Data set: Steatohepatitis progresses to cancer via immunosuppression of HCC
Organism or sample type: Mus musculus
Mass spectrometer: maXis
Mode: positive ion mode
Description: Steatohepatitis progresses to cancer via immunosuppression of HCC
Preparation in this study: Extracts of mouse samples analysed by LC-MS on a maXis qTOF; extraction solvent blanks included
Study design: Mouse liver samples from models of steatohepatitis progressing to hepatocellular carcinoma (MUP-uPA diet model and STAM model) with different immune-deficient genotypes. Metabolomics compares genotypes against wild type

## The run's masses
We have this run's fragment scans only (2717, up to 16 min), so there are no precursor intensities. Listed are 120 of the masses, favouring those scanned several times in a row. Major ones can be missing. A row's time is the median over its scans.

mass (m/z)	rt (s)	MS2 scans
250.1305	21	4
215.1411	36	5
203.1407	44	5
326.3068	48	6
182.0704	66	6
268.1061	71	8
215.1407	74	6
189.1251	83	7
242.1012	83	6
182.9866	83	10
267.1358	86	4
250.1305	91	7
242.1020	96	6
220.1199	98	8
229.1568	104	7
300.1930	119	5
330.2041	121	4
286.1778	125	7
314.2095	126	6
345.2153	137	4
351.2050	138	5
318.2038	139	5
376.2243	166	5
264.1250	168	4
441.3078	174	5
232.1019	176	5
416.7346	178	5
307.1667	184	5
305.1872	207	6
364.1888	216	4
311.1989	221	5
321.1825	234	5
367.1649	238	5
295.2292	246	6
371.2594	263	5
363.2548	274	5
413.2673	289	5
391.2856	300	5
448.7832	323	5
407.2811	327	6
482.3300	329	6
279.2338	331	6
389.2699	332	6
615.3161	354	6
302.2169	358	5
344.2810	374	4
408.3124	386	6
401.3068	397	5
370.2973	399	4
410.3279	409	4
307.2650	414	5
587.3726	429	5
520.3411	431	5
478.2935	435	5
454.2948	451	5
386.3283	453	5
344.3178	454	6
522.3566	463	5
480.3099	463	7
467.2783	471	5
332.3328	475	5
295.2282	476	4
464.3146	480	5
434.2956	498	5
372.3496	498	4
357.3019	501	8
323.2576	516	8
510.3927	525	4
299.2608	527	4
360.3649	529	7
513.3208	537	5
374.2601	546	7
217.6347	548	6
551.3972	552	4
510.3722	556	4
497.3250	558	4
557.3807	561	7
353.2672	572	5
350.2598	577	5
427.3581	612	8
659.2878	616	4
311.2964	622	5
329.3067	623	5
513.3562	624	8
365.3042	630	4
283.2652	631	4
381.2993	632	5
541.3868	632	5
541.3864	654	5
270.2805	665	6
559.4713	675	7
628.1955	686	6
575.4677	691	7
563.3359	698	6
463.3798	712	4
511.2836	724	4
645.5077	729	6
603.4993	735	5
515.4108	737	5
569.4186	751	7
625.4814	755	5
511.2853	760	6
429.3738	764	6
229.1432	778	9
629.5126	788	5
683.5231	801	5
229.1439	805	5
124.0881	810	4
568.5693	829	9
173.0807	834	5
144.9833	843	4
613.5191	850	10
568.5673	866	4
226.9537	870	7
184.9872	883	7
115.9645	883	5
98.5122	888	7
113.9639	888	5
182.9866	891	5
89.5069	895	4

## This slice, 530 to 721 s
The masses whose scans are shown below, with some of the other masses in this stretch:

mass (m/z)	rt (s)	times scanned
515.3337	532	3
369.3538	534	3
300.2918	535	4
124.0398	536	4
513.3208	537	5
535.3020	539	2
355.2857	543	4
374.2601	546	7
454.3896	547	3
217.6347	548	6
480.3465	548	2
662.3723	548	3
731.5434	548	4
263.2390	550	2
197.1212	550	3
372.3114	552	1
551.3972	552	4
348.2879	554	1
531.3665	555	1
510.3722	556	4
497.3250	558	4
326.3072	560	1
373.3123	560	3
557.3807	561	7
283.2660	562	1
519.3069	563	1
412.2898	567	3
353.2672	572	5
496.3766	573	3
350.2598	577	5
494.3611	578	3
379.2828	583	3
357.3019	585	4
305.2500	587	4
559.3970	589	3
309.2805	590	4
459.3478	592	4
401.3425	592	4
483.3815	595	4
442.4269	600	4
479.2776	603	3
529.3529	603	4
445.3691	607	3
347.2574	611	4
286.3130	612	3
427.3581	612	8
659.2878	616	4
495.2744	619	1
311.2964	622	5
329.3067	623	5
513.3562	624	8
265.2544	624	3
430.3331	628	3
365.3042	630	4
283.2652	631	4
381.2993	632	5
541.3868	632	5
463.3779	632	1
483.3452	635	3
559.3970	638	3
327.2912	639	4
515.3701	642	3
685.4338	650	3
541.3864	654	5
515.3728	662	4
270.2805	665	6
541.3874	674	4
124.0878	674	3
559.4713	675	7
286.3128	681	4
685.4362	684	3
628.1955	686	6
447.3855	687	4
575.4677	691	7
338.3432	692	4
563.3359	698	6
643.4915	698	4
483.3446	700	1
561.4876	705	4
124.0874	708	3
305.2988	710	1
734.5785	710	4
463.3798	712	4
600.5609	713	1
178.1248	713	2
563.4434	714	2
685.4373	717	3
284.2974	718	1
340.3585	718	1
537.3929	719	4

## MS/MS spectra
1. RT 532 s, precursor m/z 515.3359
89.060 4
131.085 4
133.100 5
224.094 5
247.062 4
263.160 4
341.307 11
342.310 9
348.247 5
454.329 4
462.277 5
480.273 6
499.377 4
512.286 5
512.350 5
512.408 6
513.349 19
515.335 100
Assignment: Low-mass fragments fit 89.060 C4H9O2+. Possible markers: 89.060 (polyethylene glycol unit).

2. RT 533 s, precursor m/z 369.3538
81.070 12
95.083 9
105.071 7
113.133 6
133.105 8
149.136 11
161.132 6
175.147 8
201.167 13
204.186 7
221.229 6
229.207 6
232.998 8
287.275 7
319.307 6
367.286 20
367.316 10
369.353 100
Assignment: Ion formula C27H45+; adduct and structure open. A better scan would help confirm this.

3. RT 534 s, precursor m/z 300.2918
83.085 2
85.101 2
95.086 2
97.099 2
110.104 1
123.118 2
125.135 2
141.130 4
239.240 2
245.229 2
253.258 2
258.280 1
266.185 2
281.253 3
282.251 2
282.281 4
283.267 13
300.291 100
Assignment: [M+H]+ of C18H37NO2; a weak lead is Palmitoylethanolamide, CCCCCCCCCCCCCCCC(=O)NCCO or something close to it. Confidence 0.66.
Possible structures for C18H37NO2 [M+H]+ (probability):
Palmitoylethanolamide, CCCCCCCCCCCCCCCC(=O)NCCO (35%)
not listed (65%)
Annotated peaks:
300.291 C18H38NO2+ precursor
283.267 C18H35O2+ (loss of NH3)
282.281 C18H36NO+ (loss of H2O)
258.280 C16H36NO+ (loss of C2H2O)
239.240 C16H31O+ (loss of C2H7NO)
123.118 C9H15+
95.086 C7H11+
85.101 C6H13+
83.085 C6H11+

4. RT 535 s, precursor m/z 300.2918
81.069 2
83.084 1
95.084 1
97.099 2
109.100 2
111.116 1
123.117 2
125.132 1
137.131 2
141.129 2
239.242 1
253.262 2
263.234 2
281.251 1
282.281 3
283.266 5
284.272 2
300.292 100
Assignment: C18H38NO2+; most likely C18H37NO2 as [M+H]+. No structure assigned.

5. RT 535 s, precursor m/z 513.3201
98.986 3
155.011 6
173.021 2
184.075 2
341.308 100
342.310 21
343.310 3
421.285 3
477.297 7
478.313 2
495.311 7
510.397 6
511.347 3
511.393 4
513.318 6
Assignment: Probably LPG 18:0, C24H49O9P, as [M+H]+. Confidence 0.73.
Annotated peaks:
513.318 C24H50O9P+ precursor
495.311 C24H48O8P+ (loss of H2O)
477.297 C24H46O7P+ (loss of 2 H2O)
341.308 C21H41O3+ (loss of C3H9O6P)
155.011 C3H8O5P+

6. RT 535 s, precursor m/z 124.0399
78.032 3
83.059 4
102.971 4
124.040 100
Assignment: Ion formula probably C6H6NO2+.

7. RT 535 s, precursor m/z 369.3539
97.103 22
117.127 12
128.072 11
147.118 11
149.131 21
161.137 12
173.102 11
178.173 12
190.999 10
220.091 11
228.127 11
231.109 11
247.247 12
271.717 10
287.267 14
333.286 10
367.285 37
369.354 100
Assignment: Ion formula C27H45+; adduct and structure open. A better scan would help confirm this.

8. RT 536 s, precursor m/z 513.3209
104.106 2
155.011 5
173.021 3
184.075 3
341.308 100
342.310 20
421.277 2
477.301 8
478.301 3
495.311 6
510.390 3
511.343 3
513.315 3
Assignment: Probably LPG 18:0, C24H49O9P, as [M+H]+. Confidence 0.75.
Annotated peaks:
495.311 C24H48O8P+ (loss of H2O)
477.301 C24H46O7P+ (loss of 2 H2O)
341.308 C21H41O3+ (loss of C3H9O6P)
155.011 C3H8O5P+

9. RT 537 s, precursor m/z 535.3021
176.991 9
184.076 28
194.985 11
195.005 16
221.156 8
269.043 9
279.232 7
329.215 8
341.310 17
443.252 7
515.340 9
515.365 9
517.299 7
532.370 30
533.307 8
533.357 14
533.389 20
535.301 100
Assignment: Elutes with scan 5, and the two masses fit one molecule, C24H49O9P, as [M+H]+ there and [M+Na]+ here. From this scan alone: No confident match or formula.

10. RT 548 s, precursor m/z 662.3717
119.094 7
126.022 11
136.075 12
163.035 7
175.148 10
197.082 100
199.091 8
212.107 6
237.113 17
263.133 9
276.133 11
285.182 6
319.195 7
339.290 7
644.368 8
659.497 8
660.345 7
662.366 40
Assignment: Ion formula probably C40H48N5O4+. Another ion of the same compound would help confirm this. Confidence 0.65.
Annotated peaks:
644.368 C40H46N5O3+ (loss of H2O)
319.195 C20H23N4+
285.182 C14H25N2O4+
175.148 C13H19+
136.075 C8H10NO+

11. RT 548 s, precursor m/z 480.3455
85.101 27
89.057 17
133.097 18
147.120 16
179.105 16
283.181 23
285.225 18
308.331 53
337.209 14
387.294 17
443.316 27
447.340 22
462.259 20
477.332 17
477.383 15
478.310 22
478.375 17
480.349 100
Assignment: Ion formula probably C24H51NO6P+. A better scan would help confirm this.

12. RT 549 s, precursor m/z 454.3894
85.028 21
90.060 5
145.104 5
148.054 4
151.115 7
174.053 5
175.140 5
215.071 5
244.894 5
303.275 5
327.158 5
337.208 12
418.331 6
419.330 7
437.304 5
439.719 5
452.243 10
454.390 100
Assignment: Ion formula C27H52NO4+; adduct and structure open. A better scan would help confirm this.

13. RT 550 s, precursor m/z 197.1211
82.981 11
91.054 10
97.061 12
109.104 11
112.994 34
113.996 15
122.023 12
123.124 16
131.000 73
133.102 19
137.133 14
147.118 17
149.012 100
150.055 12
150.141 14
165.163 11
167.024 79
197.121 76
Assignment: No annotation.

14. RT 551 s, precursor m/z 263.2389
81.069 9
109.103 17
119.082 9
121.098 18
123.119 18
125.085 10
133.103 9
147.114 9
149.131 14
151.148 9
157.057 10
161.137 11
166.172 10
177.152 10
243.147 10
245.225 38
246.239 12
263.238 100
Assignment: Ion formula C18H31O+; adduct and structure open.

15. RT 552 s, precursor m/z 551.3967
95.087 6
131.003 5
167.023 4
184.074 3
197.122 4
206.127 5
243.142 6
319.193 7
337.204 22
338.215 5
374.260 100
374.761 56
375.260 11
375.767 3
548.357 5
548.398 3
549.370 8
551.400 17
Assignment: Ion formula probably C31H56N2O4P+. Another ion of the same compound would help confirm this. Confidence 0.63.
Annotated peaks:
551.400 C31H56N2O4P+ precursor
95.087 C7H11+

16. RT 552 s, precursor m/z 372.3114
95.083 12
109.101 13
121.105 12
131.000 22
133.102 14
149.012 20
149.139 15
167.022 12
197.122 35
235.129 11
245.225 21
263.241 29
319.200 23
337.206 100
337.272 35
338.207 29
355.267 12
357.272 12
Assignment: Ion formula probably C21H42NO4+. Some main peaks are unassigned, so the spectrum may be mixed.

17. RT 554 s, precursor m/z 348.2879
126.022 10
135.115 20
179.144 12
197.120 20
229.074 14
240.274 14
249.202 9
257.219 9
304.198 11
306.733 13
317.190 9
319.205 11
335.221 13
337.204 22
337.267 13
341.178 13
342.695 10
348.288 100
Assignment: Ion formula probably C20H39NNaO2+. Another ion of the same compound would help confirm this.

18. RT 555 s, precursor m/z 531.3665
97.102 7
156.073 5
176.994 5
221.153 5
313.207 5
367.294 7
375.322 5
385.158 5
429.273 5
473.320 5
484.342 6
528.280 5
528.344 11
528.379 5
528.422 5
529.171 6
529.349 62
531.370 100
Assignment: Ion formula probably C30H52NaO6+.

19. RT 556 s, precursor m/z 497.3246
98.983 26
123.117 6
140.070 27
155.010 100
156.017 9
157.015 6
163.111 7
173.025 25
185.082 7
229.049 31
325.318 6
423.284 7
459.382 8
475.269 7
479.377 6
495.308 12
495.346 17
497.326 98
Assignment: A weak lead: LPG O-18:1, C24H49O8P, [M+H]+. Confidence 0.58.
Annotated peaks:
497.326 C24H50O8P+ precursor
185.082 C9H13O4+
163.111 C11H15O+
155.010 C3H8O5P+
123.117 C9H15+
98.983 H4O4P+

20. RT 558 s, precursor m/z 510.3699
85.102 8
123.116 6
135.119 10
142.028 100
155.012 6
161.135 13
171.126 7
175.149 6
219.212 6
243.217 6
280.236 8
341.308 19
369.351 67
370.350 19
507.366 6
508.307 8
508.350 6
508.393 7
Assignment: [M+H]+ of C29H52NO4P; a weak lead is CC(C)CCCC(C)C1CCC2C3CC=C4CC(OP(=O)(O)OCCN)CCC4(C)C3CCC12C or something close to it. Confidence 0.56. Class: Steroids and steroid derivatives.
Possible structures for C29H52NO4P [M+H]+ (probability):
CC(C)CCCC(C)C1CCC2C3CC=C4CC(OP(=O)(O)OCCN)CCC4(C)C3CCC12C (14%)
not listed (86%)
Annotated peaks:
370.350 C26H44N+ (loss of C3H9O4P)
369.351 C27H45+ (loss of C2H8NO4P)
219.212 C16H27+
175.149 C13H19+
161.135 C12H17+
135.119 C10H15+
123.116 C9H15+
85.102 C6H13+

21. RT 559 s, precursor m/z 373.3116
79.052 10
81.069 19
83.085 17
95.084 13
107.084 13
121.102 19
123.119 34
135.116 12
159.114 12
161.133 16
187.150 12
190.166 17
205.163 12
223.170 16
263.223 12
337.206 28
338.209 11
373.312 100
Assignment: Ion formula probably C25H41O2+.

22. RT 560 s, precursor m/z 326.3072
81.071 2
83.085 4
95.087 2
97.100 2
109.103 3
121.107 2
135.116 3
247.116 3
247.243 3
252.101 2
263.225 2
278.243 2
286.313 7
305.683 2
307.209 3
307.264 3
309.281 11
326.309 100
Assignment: C20H40NO2+; most likely C20H39NO2 as [M+H]+. No structure assigned.

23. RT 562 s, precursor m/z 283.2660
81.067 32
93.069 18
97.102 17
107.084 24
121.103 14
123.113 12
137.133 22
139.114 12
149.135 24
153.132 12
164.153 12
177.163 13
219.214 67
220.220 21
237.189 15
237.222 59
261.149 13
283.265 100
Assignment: Ion formula probably C18H35O2+.

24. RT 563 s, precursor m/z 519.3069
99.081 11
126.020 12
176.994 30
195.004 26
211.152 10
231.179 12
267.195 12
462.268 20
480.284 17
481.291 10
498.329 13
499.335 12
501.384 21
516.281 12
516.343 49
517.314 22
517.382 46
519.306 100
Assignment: Comes out with scan 19, and the two masses fit one molecule, C24H49O8P, as [M+H]+ there and [M+Na]+ here. The ion is then C24H49NaO8P+.

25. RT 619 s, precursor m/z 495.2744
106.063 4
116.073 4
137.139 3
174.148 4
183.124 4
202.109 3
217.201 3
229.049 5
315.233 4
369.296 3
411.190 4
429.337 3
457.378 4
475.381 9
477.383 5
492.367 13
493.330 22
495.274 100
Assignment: No annotation.

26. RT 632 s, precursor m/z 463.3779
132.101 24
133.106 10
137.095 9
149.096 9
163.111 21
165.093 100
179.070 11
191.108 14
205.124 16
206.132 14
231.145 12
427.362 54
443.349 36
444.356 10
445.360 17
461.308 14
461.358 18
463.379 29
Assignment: C29H51O4+; most likely C29H50O4 as [M+H]+. No structure assigned. A better scan would help confirm this. Confidence 0.84.
Possible structures for C29H50O4 [M+H]+ (probability):
CC1=C(C)C(=O)C(CCC(C)(O)CCCC(C)CCCC(C)CCCC(C)CO)=C(C)C1=O (6%)
Cc1c(C)c2c(c(C)c1O)CCC(C)(CCCC(C)CCCC(C)(O)CCCC(C)(C)O)O2 (5%)
CC(=O)C12OC(C)(CCCC(C)CCCC(C)CCCC(C)C)CCC1(O)C(=O)C(C)=C2C (4%)
CC1=C(C)C(=O)C(CCC(C)(O)CCCC(C)CCCC(C)CCCC(C)(C)O)=C(C)C1=O (4%)
not listed (81%)
Annotated peaks:
463.379 C29H51O4+ precursor
427.362 C29H47O2+ (loss of 2 H2O)
205.124 C13H17O2+
191.108 C12H15O2+
179.070 C10H11O3+
165.093 C10H13O2+
163.111 C11H15O+
149.096 C10H13O+

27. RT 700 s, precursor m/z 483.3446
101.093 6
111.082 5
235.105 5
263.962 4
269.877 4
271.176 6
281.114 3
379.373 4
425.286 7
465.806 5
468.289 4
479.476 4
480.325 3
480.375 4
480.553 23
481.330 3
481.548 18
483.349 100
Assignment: Low-mass fragments fit 111.082 C7H11O+.

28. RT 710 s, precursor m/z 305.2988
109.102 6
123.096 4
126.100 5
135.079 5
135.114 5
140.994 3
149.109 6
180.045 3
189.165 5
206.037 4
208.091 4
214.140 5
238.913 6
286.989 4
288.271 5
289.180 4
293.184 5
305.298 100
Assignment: Ion formula probably C20H37N2+. A better scan would help confirm this.

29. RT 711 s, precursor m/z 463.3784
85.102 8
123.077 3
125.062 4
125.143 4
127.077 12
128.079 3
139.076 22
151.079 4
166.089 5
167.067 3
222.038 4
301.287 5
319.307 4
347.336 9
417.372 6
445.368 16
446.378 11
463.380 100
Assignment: Ion formula C29H51O4+; adduct and structure open. A better scan would help confirm this. Confidence 0.96.
Possible structures for C29H50O4 [M+H]+ (probability):
Alpha-Tocospiro A, CC(=O)C1(O)C(C)=C(C)C(=O)C12CCC(C)(CCCC(C)CCCC(C)CCCC(C)C)O2 (13%)
CC(=O)C12OC(C)(CCCC(C)CCCC(C)CCCC(C)C)CCC1(O)C(=O)C(C)=C2C (6%)
CC1=C(C)C(=O)C2(CCC(C)(CCCC(C)CCCC(C)CCCC(C)C)O2)C(C)(O)C1=O (3%)
not listed (78%)
Annotated peaks:
463.380 C29H51O4+ precursor
445.368 C29H49O3+ (loss of H2O)
417.372 C28H49O2+ (loss of CH2O2)
139.076 C8H11O2+
127.077 C7H11O2+
125.062 C7H9O2+
85.102 C6H13+

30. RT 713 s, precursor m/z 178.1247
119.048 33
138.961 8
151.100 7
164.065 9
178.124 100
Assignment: Ion formula C11H16NO+; adduct and structure open. A better scan would help confirm this.

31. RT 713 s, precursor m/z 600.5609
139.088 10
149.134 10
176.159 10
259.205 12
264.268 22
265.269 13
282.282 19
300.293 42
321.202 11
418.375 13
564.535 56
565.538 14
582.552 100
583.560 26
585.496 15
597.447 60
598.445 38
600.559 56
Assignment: A weak lead: Cer 36:0;O4, C36H73NO5, [M+H]+. Confidence 0.58.
Annotated peaks:
600.559 C36H74NO5+ precursor
582.552 C36H72NO4+ (loss of H2O)
564.535 C36H70NO3+ (loss of 2 H2O)
300.293 C18H38NO2+
282.282 C18H36NO+
259.205 C18H27O+
149.134 C11H17+

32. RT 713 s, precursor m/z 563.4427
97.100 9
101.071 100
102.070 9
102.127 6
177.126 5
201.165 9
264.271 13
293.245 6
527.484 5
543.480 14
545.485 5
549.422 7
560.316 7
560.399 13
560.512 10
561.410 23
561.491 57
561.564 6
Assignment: Low-mass fragments fit 102.127 C6H16N+, 101.071 C4H9N2O+.

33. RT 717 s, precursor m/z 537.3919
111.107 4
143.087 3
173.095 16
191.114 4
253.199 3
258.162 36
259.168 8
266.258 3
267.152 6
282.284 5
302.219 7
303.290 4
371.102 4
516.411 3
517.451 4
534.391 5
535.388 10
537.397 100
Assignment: Ion formula probably C33H54NaO4+. Another ion of the same compound would help confirm this. Confidence 0.81.
Annotated peaks:
537.397 C33H54NaO4+ precursor
303.290 C18H39O3+
253.199 C19H25+
173.095 C10H14NaO+
143.087 C11H11+

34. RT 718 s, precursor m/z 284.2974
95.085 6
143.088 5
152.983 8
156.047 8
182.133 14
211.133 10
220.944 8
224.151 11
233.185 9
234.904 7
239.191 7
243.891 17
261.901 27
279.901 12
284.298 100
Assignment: Ion formula probably C18H38NO+. A better scan would help confirm this.

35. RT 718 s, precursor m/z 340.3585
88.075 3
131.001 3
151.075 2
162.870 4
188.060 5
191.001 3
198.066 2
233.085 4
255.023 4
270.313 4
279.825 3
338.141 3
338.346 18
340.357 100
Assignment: Ion formula probably C22H46NO+.

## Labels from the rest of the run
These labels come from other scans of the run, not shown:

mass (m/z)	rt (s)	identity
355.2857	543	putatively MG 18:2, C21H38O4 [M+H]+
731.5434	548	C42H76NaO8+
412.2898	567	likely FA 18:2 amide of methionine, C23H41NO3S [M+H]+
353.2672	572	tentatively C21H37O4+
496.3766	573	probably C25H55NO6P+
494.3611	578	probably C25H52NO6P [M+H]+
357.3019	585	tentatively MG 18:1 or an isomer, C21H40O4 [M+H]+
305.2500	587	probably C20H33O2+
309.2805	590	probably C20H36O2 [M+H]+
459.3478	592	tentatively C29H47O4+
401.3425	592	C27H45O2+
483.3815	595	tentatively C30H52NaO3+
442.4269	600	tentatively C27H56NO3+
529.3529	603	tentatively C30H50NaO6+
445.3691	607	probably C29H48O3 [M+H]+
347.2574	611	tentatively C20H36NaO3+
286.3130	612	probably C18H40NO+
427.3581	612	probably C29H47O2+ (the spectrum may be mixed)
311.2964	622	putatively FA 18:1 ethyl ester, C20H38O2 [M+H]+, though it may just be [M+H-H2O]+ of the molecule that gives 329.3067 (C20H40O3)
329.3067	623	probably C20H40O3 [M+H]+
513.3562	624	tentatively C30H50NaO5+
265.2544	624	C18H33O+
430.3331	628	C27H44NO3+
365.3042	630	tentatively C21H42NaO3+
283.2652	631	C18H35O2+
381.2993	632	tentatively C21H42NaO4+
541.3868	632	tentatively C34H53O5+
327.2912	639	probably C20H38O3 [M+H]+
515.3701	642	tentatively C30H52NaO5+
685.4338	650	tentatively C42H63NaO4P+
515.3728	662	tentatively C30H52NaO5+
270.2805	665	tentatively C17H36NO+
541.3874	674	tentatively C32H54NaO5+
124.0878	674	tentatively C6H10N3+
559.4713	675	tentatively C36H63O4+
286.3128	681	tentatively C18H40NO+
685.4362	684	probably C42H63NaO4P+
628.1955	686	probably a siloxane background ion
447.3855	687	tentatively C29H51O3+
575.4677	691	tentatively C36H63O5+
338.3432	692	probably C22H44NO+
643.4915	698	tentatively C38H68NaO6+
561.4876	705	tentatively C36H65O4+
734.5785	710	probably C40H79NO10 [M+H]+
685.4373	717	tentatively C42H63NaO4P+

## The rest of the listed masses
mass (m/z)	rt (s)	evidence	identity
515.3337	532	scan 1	no label
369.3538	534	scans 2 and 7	probably C27H45+
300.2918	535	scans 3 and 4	tentatively Palmitoylethanolamide or an isomer, C18H37NO2 [M+H]+
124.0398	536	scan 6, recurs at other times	tentatively C6H6NO2+ (perhaps background, or a peak's tail)
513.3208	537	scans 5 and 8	likely LPG 18:0, C24H49O9P [M+H]+
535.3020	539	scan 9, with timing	probably [M+Na]+ of the molecule that gives 513.3208 (likely LPG 18:0)
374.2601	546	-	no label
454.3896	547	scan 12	probably C27H52NO4+
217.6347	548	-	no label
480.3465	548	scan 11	tentatively C24H51NO6P+
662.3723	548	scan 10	tentatively C40H48N5O4+
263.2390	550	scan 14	probably C18H31O+
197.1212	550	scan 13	no label
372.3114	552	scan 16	tentatively C21H42NO4+ (the spectrum may be mixed)
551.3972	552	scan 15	tentatively C31H56N2O4P+
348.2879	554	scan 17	tentatively C20H39NNaO2+
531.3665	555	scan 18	tentatively C30H52NaO6+
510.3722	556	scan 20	tentatively CC(C)CCCC(C)C1CCC2C3CC=C4CC(OP(=O)(O)OCCN)CCC4(C)C3CCC12C or an isomer, C29H52NO4P [M+H]+
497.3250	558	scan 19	tentatively LPG O-18:1, C24H49O8P [M+H]+
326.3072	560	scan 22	probably C20H39NO2 [M+H]+
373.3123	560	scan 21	tentatively C25H41O2+
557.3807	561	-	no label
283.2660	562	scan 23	tentatively C18H35O2+
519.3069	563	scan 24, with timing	probably [M+Na]+ of the molecule that gives 497.3250 (tentatively LPG O-18:1)
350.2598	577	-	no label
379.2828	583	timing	probably [M+Na]+ of the molecule that gives 357.3019 (tentatively MG 18:1 or an isomer)
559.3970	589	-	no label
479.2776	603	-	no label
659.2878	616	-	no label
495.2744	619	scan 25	no label
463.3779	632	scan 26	probably C29H50O4 [M+H]+
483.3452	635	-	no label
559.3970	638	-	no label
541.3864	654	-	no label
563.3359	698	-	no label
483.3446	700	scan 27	no label
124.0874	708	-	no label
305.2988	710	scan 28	tentatively C20H37N2+
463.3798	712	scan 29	probably C29H51O4+
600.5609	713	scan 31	tentatively Cer 36:0;O4, C36H73NO5 [M+H]+
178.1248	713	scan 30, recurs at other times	probably C11H16NO+ (perhaps background, or a peak's tail)
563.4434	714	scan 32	no label
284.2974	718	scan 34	tentatively C18H38NO+
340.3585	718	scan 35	tentatively C22H46NO+
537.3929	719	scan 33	tentatively C33H54NaO4+

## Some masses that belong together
- At 537 s, 2 masses probably come from one molecule, likely LPG 18:0 (C24H49O9P): 513.3208 [M+H]+ and 535.3020 [M+Na]+.
- At 558 s, 2 masses probably come from one molecule, tentatively LPG O-18:1 (C24H49O8P): 497.3250 [M+H]+ and 519.3069 [M+Na]+.
- At 585 s, 2 masses probably come from one molecule, tentatively MG 18:1 or an isomer (C21H40O4): 357.3019 [M+H]+ and 379.2828 [M+Na]+.